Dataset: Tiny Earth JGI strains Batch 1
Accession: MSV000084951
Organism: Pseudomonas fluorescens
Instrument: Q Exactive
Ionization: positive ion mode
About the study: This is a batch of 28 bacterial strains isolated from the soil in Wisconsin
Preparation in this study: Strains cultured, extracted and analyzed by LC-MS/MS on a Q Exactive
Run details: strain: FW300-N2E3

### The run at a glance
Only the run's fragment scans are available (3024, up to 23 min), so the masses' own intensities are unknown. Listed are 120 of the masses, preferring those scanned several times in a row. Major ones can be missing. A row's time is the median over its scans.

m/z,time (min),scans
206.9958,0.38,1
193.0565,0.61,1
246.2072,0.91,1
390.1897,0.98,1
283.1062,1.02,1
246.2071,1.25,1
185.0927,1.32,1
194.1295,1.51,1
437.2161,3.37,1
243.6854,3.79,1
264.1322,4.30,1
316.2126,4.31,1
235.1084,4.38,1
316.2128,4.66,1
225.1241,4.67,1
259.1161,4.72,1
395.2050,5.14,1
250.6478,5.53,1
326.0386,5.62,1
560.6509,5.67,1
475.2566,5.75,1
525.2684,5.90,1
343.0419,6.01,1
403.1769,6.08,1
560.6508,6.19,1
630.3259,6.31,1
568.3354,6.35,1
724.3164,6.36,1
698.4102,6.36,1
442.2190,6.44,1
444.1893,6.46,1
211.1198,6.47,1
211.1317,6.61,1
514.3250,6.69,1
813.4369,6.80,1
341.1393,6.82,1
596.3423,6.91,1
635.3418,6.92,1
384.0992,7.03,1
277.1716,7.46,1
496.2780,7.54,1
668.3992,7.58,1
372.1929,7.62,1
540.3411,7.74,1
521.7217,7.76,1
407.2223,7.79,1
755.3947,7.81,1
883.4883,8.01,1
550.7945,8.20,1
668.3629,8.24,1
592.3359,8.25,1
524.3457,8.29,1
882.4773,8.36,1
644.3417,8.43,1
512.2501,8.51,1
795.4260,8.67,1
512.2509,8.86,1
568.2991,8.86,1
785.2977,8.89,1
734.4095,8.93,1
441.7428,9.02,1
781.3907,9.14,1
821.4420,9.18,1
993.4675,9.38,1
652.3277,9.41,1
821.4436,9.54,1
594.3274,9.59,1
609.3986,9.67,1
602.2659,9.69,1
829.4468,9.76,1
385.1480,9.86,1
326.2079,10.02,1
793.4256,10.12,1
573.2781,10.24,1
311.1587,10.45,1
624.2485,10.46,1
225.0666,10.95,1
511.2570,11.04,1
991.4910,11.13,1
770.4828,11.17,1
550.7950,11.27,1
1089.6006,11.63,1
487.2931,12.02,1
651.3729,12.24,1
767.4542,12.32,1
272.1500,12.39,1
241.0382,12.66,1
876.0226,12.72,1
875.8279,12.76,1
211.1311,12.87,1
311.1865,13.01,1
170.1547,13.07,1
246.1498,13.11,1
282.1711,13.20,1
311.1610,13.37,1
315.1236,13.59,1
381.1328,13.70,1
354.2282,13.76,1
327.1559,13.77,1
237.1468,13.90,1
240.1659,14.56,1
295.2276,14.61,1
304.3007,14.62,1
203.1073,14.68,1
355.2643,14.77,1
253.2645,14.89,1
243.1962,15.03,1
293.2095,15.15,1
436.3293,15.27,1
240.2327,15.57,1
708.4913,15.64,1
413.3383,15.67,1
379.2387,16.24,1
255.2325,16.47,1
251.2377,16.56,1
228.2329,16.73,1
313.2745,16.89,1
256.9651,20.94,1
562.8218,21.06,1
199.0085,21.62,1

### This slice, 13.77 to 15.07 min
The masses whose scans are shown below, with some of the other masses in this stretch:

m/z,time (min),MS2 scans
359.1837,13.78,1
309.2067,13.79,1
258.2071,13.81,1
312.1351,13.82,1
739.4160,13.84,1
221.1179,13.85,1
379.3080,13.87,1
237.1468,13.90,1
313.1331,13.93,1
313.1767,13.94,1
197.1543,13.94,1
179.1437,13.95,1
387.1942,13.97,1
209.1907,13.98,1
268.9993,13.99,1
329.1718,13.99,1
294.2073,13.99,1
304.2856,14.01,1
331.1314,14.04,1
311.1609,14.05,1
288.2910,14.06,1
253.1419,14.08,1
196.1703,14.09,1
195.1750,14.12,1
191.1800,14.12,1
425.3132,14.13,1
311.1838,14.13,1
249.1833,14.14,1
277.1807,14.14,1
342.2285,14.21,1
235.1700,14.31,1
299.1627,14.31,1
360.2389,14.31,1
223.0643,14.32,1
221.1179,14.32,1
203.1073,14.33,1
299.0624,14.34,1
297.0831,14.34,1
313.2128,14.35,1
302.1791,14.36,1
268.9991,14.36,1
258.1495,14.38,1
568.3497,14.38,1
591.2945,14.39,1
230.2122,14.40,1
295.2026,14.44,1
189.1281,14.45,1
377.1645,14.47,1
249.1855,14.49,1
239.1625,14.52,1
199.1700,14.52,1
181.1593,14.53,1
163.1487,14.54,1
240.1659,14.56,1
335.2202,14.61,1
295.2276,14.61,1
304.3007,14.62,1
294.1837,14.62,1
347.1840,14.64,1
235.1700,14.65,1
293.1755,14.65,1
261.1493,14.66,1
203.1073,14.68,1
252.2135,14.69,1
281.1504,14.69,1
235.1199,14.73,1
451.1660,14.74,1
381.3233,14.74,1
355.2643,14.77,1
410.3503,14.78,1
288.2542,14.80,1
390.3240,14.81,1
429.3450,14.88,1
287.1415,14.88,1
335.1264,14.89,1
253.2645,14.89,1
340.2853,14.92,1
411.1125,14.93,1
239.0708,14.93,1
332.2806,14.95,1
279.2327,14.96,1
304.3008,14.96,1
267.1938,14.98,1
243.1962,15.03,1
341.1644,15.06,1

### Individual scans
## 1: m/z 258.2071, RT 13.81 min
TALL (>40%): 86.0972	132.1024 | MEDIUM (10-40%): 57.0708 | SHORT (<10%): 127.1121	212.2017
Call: Leu-C8:0, C14H27NO3, [M+H]+, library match (level 2). SMILES CCCCCCCC(=O)NC(CC(C)C)C(=O)O A positional isomer or stereoisomer could give the same spectrum.
Assigned peaks: m/z 212.2017 C13H26NO+; m/z 132.1024 C6H14NO2+; m/z 127.1121 C8H15O+; m/z 86.0972 C5H12N+; m/z 57.0708 C4H9+

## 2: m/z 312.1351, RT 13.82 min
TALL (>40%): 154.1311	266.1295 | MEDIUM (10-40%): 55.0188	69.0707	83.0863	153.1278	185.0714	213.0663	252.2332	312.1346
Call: Neutral losses: CH2O2 to 266.1295. By mass alone: 153.1278 C10H17O+, 83.0863 C6H11+.

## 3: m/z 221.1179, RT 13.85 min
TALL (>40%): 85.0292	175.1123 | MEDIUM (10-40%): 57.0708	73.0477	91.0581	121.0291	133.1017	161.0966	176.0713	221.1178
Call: The ion is C13H17O3+. Estimated probability 1.00.
Assigned peaks: m/z 221.1178 precursor; m/z 175.1123 C12H15O+; m/z 161.0966 C11H13O+; m/z 133.1017 C10H13+; m/z 121.0291 C7H5O2+; m/z 85.0292 C4H5O2+; m/z 57.0708 C4H9+

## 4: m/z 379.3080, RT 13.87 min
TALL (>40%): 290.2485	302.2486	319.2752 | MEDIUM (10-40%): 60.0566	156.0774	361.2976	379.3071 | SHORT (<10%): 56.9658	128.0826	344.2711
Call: The ion is C21H39N4O2+. Estimated probability 0.99.
Assigned peaks: m/z 379.3071 precursor; m/z 361.2976 C21H37N4O+; m/z 344.2711 C21H34N3O+; m/z 319.2752 C20H35N2O+; m/z 302.2486 C20H32NO+; m/z 290.2485 C19H32NO+; m/z 156.0774 C6H10N3O2+

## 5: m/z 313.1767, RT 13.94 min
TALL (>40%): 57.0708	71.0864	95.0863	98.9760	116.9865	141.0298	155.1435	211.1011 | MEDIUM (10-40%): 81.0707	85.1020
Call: Likely formula C15H24N2O5 ([M+H]+, ion C15H25N2O5+). Estimated probability 0.78.
Assigned peaks: m/z 155.1435 C10H19O+; m/z 141.0298 C5H5N2O3+; m/z 95.0863 C7H11+; m/z 85.1020 C6H13+; m/z 81.0707 C6H9+; m/z 71.0864 C5H11+; m/z 57.0708 C4H9+

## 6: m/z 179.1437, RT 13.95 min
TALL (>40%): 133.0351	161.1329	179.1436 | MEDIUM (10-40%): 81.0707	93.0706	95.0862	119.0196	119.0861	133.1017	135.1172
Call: The ion is C12H19O+. Estimated probability 1.00.
Assigned peaks: m/z 179.1436 precursor; m/z 161.1329 C12H17+; m/z 135.1172 C10H15+; m/z 133.1017 C10H13+; m/z 119.0861 C9H11+; m/z 95.0862 C7H11+; m/z 93.0706 C7H9+; m/z 81.0707 C6H9+

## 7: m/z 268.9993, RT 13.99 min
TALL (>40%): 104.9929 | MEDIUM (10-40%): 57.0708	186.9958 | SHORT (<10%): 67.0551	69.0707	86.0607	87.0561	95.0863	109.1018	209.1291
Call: Reads as salt cluster ion (C6H9O6Na4+). This scan alone may not settle the call. Estimated probability 0.95.

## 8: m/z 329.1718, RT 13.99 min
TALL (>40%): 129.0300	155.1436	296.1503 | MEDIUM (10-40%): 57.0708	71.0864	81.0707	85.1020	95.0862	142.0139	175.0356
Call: Ion formula probably C15H25N2O6+. Estimated probability 0.51.
Assigned peaks: m/z 175.0356 C5H7N2O5+; m/z 155.1436 C10H19O+; m/z 142.0139 C5H4NO4+; m/z 129.0300 C4H5N2O3+; m/z 95.0862 C7H11+; m/z 85.1020 C6H13+; m/z 81.0707 C6H9+; m/z 71.0864 C5H11+; m/z 57.0708 C4H9+

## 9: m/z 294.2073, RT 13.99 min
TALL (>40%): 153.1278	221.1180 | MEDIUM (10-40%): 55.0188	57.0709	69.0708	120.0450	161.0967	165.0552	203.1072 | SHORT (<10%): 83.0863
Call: The ion is C17H28NO3+. Estimated probability 1.00.
Assigned peaks: m/z 221.1180 C13H17O3+; m/z 165.0552 C9H9O3+; m/z 161.0967 C11H13O+; m/z 153.1278 C10H17O+; m/z 83.0863 C6H11+; m/z 69.0708 C5H9+; m/z 57.0709 C4H9+; m/z 55.0188 C3H3O+

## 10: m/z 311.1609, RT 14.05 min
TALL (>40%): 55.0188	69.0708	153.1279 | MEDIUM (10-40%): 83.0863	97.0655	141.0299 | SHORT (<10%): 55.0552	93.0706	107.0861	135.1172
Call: Ion formula probably C15H23N2O5+. This spectrum alone may not be enough to confirm it. Estimated probability 0.76.
Assigned peaks: m/z 153.1279 C10H17O+; m/z 141.0299 C5H5N2O3+; m/z 135.1172 C10H15+; m/z 107.0861 C8H11+; m/z 97.0655 C6H9O+; m/z 93.0706 C7H9+; m/z 83.0863 C6H11+; m/z 69.0708 C5H9+; m/z 55.0552 C4H7+; m/z 55.0188 C3H3O+

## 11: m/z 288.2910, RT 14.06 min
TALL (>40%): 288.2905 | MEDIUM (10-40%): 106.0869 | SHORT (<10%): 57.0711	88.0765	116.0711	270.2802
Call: Likely formula C17H37NO2 ([M+H]+, ion C17H38NO2+). Estimated probability 0.80.
Assigned peaks: m/z 288.2905 precursor; m/z 270.2802 C17H36NO+; m/z 106.0869 C4H12NO2+; m/z 88.0765 C4H10NO+; m/z 57.0711 C4H9+
Candidates for C17H34O2 [M+NH4]+, with the chance of each: 0.07 Methyl hexadecanoate, CCCCCCCCCCCCCCCC(=O)OC; 0.04 FA 17:0, CCCCCCCCCCCCCCCCC(=O)O; 0.89 something else

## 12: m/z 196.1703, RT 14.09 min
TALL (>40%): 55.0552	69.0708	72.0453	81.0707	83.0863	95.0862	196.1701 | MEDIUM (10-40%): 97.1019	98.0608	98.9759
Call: The ion is C12H22NO+. Estimated probability 0.99.
Assigned peaks: m/z 196.1701 precursor; m/z 98.0608 C5H8NO+; m/z 97.1019 C7H13+; m/z 95.0862 C7H11+; m/z 83.0863 C6H11+; m/z 81.0707 C6H9+; m/z 72.0453 C3H6NO+; m/z 69.0708 C5H9+; m/z 55.0552 C4H7+

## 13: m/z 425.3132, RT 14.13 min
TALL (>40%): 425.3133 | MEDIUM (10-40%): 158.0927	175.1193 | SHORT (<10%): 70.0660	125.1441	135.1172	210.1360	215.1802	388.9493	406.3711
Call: Ion formula probably C22H41N4O4+. Estimated probability 0.81.
Assigned peaks: m/z 425.3133 precursor; m/z 215.1802 C16H23+; m/z 175.1193 C6H15N4O2+; m/z 158.0927 C6H12N3O2+; m/z 135.1172 C10H15+; m/z 70.0660 C4H8N+

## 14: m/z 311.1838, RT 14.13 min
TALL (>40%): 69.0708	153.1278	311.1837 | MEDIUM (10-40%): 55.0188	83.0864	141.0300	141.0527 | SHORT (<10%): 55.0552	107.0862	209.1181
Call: By mass alone: 153.1278 C10H17O+, 107.0862 C8H11+, 83.0864 C6H11+.

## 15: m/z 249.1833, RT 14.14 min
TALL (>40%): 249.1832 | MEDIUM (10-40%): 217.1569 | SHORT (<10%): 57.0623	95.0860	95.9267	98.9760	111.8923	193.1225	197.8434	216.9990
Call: Neutral losses: CH4O to 217.1569. By mass alone: 95.0860 C7H11+.

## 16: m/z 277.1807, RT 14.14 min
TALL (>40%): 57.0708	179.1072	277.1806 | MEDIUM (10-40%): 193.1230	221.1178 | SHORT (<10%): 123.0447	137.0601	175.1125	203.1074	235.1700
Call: The ion is C17H25O3+. Estimated probability 1.00.
Assigned peaks: m/z 277.1806 precursor; m/z 235.1700 C15H23O2+; m/z 221.1178 C13H17O3+; m/z 193.1230 C12H17O2+; m/z 179.1072 C11H15O2+; m/z 175.1125 C12H15O+; m/z 137.0601 C8H9O2+; m/z 123.0447 C7H7O2+; m/z 57.0708 C4H9+

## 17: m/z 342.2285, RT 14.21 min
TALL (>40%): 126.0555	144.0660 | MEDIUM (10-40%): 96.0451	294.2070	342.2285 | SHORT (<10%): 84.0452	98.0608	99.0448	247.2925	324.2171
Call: The ion is C18H32NO5+. Estimated probability 0.97.
Assigned peaks: m/z 342.2285 precursor; m/z 294.2070 C17H28NO3+; m/z 144.0660 C6H10NO3+; m/z 126.0555 C6H8NO2+; m/z 99.0448 C5H7O2+; m/z 96.0451 C5H6NO+

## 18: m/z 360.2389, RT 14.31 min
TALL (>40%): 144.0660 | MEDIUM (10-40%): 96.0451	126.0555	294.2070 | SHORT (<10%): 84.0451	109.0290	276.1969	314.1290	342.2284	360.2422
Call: The ion is C18H34NO6+. Estimated probability 1.00.
Assigned peaks: m/z 360.2422 precursor; m/z 342.2284 C18H32NO5+; m/z 294.2070 C17H28NO3+; m/z 276.1969 C17H26NO2+; m/z 144.0660 C6H10NO3+; m/z 126.0555 C6H8NO2+; m/z 109.0290 C6H5O2+; m/z 96.0451 C5H6NO+; m/z 84.0451 C4H6NO+

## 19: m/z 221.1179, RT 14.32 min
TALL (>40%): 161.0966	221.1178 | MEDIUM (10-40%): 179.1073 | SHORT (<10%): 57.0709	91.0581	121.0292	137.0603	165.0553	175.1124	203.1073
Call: The ion is C13H17O3+. Estimated probability 1.00.
Assigned peaks: m/z 221.1178 precursor; m/z 203.1073 C13H15O2+; m/z 179.1073 C11H15O2+; m/z 175.1124 C12H15O+; m/z 165.0553 C9H9O3+; m/z 161.0966 C11H13O+; m/z 137.0603 C8H9O2+; m/z 121.0292 C7H5O2+; m/z 57.0709 C4H9+

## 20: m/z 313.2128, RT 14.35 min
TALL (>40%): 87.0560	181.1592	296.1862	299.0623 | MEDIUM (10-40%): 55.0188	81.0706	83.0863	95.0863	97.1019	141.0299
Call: The ion is C16H29N2O4+. Estimated probability 1.00.
Assigned peaks: m/z 296.1862 C16H26NO4+; m/z 181.1592 C12H21O+; m/z 141.0299 C5H5N2O3+; m/z 97.1019 C7H13+; m/z 95.0863 C7H11+; m/z 87.0560 C3H7N2O+; m/z 83.0863 C6H11+; m/z 81.0706 C6H9+; m/z 55.0188 C3H3O+

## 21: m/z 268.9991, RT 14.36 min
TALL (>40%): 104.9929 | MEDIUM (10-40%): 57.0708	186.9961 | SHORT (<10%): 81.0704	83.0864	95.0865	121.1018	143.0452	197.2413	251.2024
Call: Reads as salt cluster ion (C6H9O6Na4+). Estimated probability 0.97.

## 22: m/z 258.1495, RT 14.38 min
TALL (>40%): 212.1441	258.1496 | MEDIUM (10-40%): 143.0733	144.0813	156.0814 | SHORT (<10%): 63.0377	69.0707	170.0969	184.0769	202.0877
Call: Likely formula C16H19NO2 ([M+H]+, ion C16H20NO2+). Estimated probability 0.99.
Assigned peaks: m/z 258.1496 precursor; m/z 212.1441 C15H18N+; m/z 202.0877 C12H12NO2+; m/z 170.0969 C12H12N+; m/z 156.0814 C11H10N+; m/z 144.0813 C10H10N+; m/z 143.0733 C10H9N+•; m/z 69.0707 C5H9+
Candidates for C16H19NO2 [M+H]+, with the chance of each: 0.16 4-methyl-2-(naphthalen-2-ylamino)pentanoic acid, CC(C)CC(Nc1ccc2ccccc2c1)C(=O)O; 0.84 something else

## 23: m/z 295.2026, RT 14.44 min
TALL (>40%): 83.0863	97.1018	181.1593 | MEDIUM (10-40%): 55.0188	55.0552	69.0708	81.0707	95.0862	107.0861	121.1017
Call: Ion formula probably C16H27N2O3+. Another ion of the same compound would help confirm this. Estimated probability 0.71.
Assigned peaks: m/z 181.1593 C12H21O+; m/z 121.1017 C9H13+; m/z 107.0861 C8H11+; m/z 97.1018 C7H13+; m/z 95.0862 C7H11+; m/z 83.0863 C6H11+; m/z 81.0707 C6H9+; m/z 69.0708 C5H9+; m/z 55.0552 C4H7+; m/z 55.0188 C3H3O+

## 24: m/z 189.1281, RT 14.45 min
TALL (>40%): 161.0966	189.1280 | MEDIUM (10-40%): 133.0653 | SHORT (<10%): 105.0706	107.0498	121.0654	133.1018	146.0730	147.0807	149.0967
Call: The ion is C13H17O+. Estimated probability 1.00.
Assigned peaks: m/z 189.1280 precursor; m/z 161.0966 C11H13O+; m/z 147.0807 C10H11O+; m/z 133.1018 C10H13+; m/z 133.0653 C9H9O+; m/z 121.0654 C8H9O+; m/z 107.0498 C7H7O+; m/z 105.0706 C8H9+

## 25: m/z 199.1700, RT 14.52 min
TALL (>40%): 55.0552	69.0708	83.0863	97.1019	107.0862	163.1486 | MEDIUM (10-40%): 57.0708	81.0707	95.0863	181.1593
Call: The ion is C12H23O2+. Estimated probability 1.00.
Assigned peaks: m/z 181.1593 C12H21O+; m/z 163.1486 C12H19+; m/z 107.0862 C8H11+; m/z 97.1019 C7H13+; m/z 95.0863 C7H11+; m/z 83.0863 C6H11+; m/z 81.0707 C6H9+; m/z 69.0708 C5H9+; m/z 57.0708 C4H9+; m/z 55.0552 C4H7+

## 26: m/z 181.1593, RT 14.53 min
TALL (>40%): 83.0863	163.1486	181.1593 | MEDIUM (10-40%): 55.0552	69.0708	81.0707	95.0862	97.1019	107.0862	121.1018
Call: The ion is C12H21O+. Estimated probability 1.00.
Assigned peaks: m/z 181.1593 precursor; m/z 163.1486 C12H19+; m/z 121.1018 C9H13+; m/z 107.0862 C8H11+; m/z 97.1019 C7H13+; m/z 95.0862 C7H11+; m/z 83.0863 C6H11+; m/z 81.0707 C6H9+; m/z 69.0708 C5H9+; m/z 55.0552 C4H7+

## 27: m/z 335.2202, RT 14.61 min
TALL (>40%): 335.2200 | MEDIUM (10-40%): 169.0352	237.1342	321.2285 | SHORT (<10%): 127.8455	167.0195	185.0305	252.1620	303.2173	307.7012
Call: Ion formula probably C18H32NaO4+. Another ion of the same compound would help confirm this.

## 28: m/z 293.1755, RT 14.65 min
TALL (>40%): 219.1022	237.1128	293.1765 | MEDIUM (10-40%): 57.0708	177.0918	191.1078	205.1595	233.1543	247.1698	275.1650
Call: The ion is C17H25O4+. Estimated probability 0.97.
Assigned peaks: m/z 293.1765 precursor; m/z 275.1650 C17H23O3+; m/z 247.1698 C16H23O2+; m/z 237.1128 C13H17O4+; m/z 233.1543 C15H21O2+; m/z 219.1022 C13H15O3+; m/z 205.1595 C14H21O+; m/z 191.1078 C12H15O2+; m/z 177.0918 C11H13O2+; m/z 57.0708 C4H9+

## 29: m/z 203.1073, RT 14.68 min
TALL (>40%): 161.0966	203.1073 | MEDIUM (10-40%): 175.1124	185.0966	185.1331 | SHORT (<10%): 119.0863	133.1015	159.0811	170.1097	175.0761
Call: The ion is C13H15O2+. Estimated probability 1.00.
Assigned peaks: m/z 203.1073 precursor; m/z 185.0966 C13H13O+; m/z 175.1124 C12H15O+; m/z 161.0966 C11H13O+; m/z 133.1015 C10H13+

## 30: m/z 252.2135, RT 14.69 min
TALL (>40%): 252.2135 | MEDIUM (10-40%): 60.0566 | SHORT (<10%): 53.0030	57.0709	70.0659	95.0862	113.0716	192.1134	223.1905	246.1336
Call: Unassigned.

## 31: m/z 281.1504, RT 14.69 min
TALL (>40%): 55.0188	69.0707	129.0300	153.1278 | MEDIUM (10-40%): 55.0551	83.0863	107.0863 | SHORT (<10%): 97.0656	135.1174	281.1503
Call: The ion is C14H21N2O4+. Estimated probability 0.98.
Assigned peaks: m/z 281.1503 precursor; m/z 153.1278 C10H17O+; m/z 135.1174 C10H15+; m/z 129.0300 C4H5N2O3+; m/z 107.0863 C8H11+; m/z 97.0656 C6H9O+; m/z 83.0863 C6H11+; m/z 69.0707 C5H9+; m/z 55.0551 C4H7+; m/z 55.0188 C3H3O+

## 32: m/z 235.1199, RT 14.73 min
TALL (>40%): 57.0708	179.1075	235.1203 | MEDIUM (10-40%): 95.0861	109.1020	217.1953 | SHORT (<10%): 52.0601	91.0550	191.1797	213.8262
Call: By mass alone: 109.1020 C8H13+, 95.0861 C7H11+, 91.0550 C7H7+.

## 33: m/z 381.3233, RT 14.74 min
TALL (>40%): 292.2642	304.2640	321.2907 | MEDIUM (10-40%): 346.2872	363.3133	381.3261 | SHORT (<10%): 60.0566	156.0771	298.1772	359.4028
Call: Ion formula probably C21H41N4O2+. Estimated probability 0.87.
Assigned peaks: m/z 381.3261 precursor; m/z 363.3133 C21H39N4O+; m/z 346.2872 C21H36N3O+; m/z 321.2907 C20H37N2O+; m/z 304.2640 C20H34NO+; m/z 292.2642 C19H34NO+; m/z 156.0771 C6H10N3O2+

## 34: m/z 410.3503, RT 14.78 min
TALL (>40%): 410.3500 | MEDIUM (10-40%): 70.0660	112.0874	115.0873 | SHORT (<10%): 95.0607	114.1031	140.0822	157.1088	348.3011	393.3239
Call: Neutral losses: NH3 to 393.3239. By mass alone: 157.1088 C6H13N4O+, 140.0822 C6H10N3O+, 115.0873 C5H11N2O+, 114.1031 C5H12N3+, 112.0874 C5H10N3+, 95.0607 C5H7N2+.

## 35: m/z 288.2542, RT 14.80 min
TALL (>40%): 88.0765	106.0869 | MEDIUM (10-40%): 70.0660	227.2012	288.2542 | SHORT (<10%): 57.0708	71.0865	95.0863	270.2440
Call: Lauryl diethanolamide, C16H33NO3, [M+H]+, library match (level 2). SMILES CCCCCCCCCCCC(=O)N(CCO)CCO Chain isomers are possible.
Assigned peaks: m/z 288.2542 precursor; m/z 270.2440 C16H32NO2+; m/z 227.2012 C14H27O2+; m/z 106.0869 C4H12NO2+; m/z 95.0863 C7H11+; m/z 88.0765 C4H10NO+; m/z 71.0865 C5H11+; m/z 70.0660 C4H8N+; m/z 57.0708 C4H9+

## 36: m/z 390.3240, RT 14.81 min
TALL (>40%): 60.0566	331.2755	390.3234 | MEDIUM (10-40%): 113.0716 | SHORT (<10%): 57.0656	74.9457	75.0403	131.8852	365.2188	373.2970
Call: Likely formula C22H39N5O ([M+H]+, ion C22H40N5O+). Estimated probability 0.72.
Assigned peaks: m/z 390.3234 precursor; m/z 373.2970 C22H37N4O+; m/z 331.2755 C21H35N2O+; m/z 113.0716 C5H9N2O+

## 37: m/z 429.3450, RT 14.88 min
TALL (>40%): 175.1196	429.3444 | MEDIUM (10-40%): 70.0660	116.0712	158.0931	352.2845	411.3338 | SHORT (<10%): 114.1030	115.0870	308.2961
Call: Likely formula C22H44N4O4 ([M+H]+, ion C22H45N4O4+). Estimated probability 0.95.
Assigned peaks: m/z 429.3444 precursor; m/z 411.3338 C22H43N4O3+; m/z 352.2845 C19H36N4O2+•; m/z 308.2961 C20H38NO+; m/z 175.1196 C6H15N4O2+; m/z 158.0931 C6H12N3O2+; m/z 116.0712 C5H10NO2+; m/z 115.0870 C5H11N2O+; m/z 114.1030 C5H12N3+; m/z 70.0660 C4H8N+
Candidates for C22H44N4O4 [M+H]+, with the chance of each: 0.12 3-hydroxyhexadecanoyl arginine, CCCCCCCCCCCCCC(O)CC(=O)NC(CCCNC(=N)N)C(=O)O (in silico); 0.88 something else

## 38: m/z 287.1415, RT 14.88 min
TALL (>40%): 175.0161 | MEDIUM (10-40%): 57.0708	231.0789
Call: Likely formula C14H23O4P ([M+H]+, ion C14H24O4P+). Estimated probability 0.99.
Assigned peaks: m/z 231.0789 C10H16O4P+; m/z 175.0161 C6H8O4P+; m/z 57.0708 C4H9+

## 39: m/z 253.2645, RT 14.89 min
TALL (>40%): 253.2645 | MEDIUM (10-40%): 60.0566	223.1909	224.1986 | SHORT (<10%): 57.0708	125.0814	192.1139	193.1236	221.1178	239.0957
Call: Ion formula probably C16H33N2+. Another ion of the same compound would help confirm this.

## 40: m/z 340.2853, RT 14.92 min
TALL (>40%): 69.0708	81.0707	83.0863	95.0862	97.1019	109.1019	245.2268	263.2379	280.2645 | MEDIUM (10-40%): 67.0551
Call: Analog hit: Nephromopsic acid | CCCCCCCCCCCCCC1OC(=O)C(C)C1C(=O)O | [M+CH3CN+H]+ | delta -27.9949 | -CO. That gives C18H34O3 ([M+CH3CN+H]+). Treat the relationship as a lead only.
Assigned peaks: m/z 263.2379 C18H31O+; m/z 245.2268 C18H29+; m/z 109.1019 C8H13+; m/z 97.1019 C7H13+; m/z 95.0862 C7H11+; m/z 83.0863 C6H11+; m/z 81.0707 C6H9+; m/z 69.0708 C5H9+; m/z 67.0551 C5H7+

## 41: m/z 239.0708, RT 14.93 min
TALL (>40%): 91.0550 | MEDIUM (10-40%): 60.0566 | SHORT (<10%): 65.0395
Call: The ion is C15H11O3+. Estimated probability 0.97.
Assigned peaks: m/z 91.0550 C7H7+; m/z 65.0395 C5H5+

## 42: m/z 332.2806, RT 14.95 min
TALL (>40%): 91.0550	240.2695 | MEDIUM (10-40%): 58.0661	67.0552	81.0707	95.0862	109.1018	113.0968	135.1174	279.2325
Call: The ion is C18H38NO4+. Estimated probability 0.97.
Assigned peaks: m/z 279.2325 C18H31O2+; m/z 240.2695 C16H34N+; m/z 135.1174 C10H15+; m/z 113.0968 C7H13O+; m/z 109.1018 C8H13+; m/z 95.0862 C7H11+; m/z 91.0550 C7H7+; m/z 81.0707 C6H9+; m/z 67.0552 C5H7+

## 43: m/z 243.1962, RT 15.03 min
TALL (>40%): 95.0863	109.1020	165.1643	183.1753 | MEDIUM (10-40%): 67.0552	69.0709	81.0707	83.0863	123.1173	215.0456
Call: The ion is C14H27O3+. Estimated probability 1.00.
Assigned peaks: m/z 183.1753 C12H23O+; m/z 165.1643 C12H21+; m/z 123.1173 C9H15+; m/z 109.1020 C8H13+; m/z 95.0863 C7H11+; m/z 83.0863 C6H11+; m/z 81.0707 C6H9+; m/z 69.0709 C5H9+; m/z 67.0552 C5H7+
Candidates for C14H26O3 [M+H]+, with the chance of each: 0.15 [(Z)-12-hydroxydodec-9-enyl] acetate, CC(=O)OCCCCCCCCC=CCCO; 0.85 something else

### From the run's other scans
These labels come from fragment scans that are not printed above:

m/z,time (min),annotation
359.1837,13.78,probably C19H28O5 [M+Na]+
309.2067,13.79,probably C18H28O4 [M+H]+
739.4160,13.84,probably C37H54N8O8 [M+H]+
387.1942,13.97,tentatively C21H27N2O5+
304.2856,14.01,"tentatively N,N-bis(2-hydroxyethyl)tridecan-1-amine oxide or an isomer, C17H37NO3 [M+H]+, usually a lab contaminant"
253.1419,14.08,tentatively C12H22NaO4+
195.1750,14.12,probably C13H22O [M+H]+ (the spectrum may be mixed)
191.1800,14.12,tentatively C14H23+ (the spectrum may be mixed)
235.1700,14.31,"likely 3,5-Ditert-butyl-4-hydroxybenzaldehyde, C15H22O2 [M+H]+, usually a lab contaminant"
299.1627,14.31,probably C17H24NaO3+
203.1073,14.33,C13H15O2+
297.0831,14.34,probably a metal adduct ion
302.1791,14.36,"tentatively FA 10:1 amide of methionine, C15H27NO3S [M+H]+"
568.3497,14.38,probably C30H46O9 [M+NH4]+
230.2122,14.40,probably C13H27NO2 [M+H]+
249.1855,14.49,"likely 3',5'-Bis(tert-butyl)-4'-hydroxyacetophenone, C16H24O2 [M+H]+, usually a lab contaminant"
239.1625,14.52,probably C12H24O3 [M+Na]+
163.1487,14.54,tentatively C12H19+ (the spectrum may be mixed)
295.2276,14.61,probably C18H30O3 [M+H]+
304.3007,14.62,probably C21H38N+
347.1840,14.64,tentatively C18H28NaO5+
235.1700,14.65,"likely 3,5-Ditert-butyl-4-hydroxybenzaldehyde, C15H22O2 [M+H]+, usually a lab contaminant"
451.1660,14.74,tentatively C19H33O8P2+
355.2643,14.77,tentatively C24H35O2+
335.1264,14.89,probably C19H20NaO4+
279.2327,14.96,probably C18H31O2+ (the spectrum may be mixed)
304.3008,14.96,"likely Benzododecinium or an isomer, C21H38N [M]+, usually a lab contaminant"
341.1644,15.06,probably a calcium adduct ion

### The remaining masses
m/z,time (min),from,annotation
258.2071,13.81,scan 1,"putatively Leu-C8:0 or an isomer, C14H27NO3 [M+H]+"
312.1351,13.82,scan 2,unknown
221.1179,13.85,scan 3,C13H17O3+
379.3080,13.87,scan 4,C21H39N4O2+
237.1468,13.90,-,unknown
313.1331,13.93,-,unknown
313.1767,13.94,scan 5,probably C15H24N2O5 [M+H]+
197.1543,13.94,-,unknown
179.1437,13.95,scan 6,C12H19O+
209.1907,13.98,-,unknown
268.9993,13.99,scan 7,probably a salt cluster ion
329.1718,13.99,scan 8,tentatively C15H25N2O6+
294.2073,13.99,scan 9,C17H28NO3+
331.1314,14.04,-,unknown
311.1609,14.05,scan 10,tentatively C15H23N2O5+
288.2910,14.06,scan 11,probably C17H37NO2 [M+H]+
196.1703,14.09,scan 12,C12H22NO+
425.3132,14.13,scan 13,tentatively C22H41N4O4+
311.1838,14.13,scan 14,unknown
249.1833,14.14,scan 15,unknown
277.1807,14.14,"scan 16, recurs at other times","C17H25O3+ (perhaps background, or a peak's tail)"
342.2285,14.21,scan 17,C18H32NO5+
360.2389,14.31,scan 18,C18H34NO6+
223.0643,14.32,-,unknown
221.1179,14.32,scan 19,C13H17O3+
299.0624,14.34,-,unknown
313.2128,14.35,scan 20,C16H29N2O4+
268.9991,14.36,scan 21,probably a salt cluster ion
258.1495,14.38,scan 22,probably C16H19NO2 [M+H]+
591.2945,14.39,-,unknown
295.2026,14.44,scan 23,tentatively C16H27N2O3+
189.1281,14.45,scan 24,C13H17O+
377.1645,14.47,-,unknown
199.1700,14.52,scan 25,C12H23O2+
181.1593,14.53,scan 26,C12H21O+
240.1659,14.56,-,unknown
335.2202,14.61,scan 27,tentatively C18H32NaO4+
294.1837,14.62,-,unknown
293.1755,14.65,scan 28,C17H25O4+
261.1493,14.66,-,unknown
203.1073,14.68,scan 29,C13H15O2+
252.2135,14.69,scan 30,unknown
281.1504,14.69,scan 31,C14H21N2O4+
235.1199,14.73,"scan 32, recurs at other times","unknown (perhaps background, or a peak's tail)"
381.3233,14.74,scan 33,tentatively C21H41N4O2+
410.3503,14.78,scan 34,unknown
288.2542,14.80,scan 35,"putatively Lauryl diethanolamide or an isomer, C16H33NO3 [M+H]+, usually a lab contaminant"
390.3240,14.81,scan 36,probably C22H39N5O [M+H]+
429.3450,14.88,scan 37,probably C22H44N4O4 [M+H]+
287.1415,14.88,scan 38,probably C14H23O4P [M+H]+
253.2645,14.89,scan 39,tentatively C16H33N2+
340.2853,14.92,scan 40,probably C18H34O3 [M+CH3CN+H]+
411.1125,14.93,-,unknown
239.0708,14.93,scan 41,C15H11O3+
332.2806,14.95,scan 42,C18H38NO4+
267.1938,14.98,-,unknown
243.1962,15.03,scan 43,C14H27O3+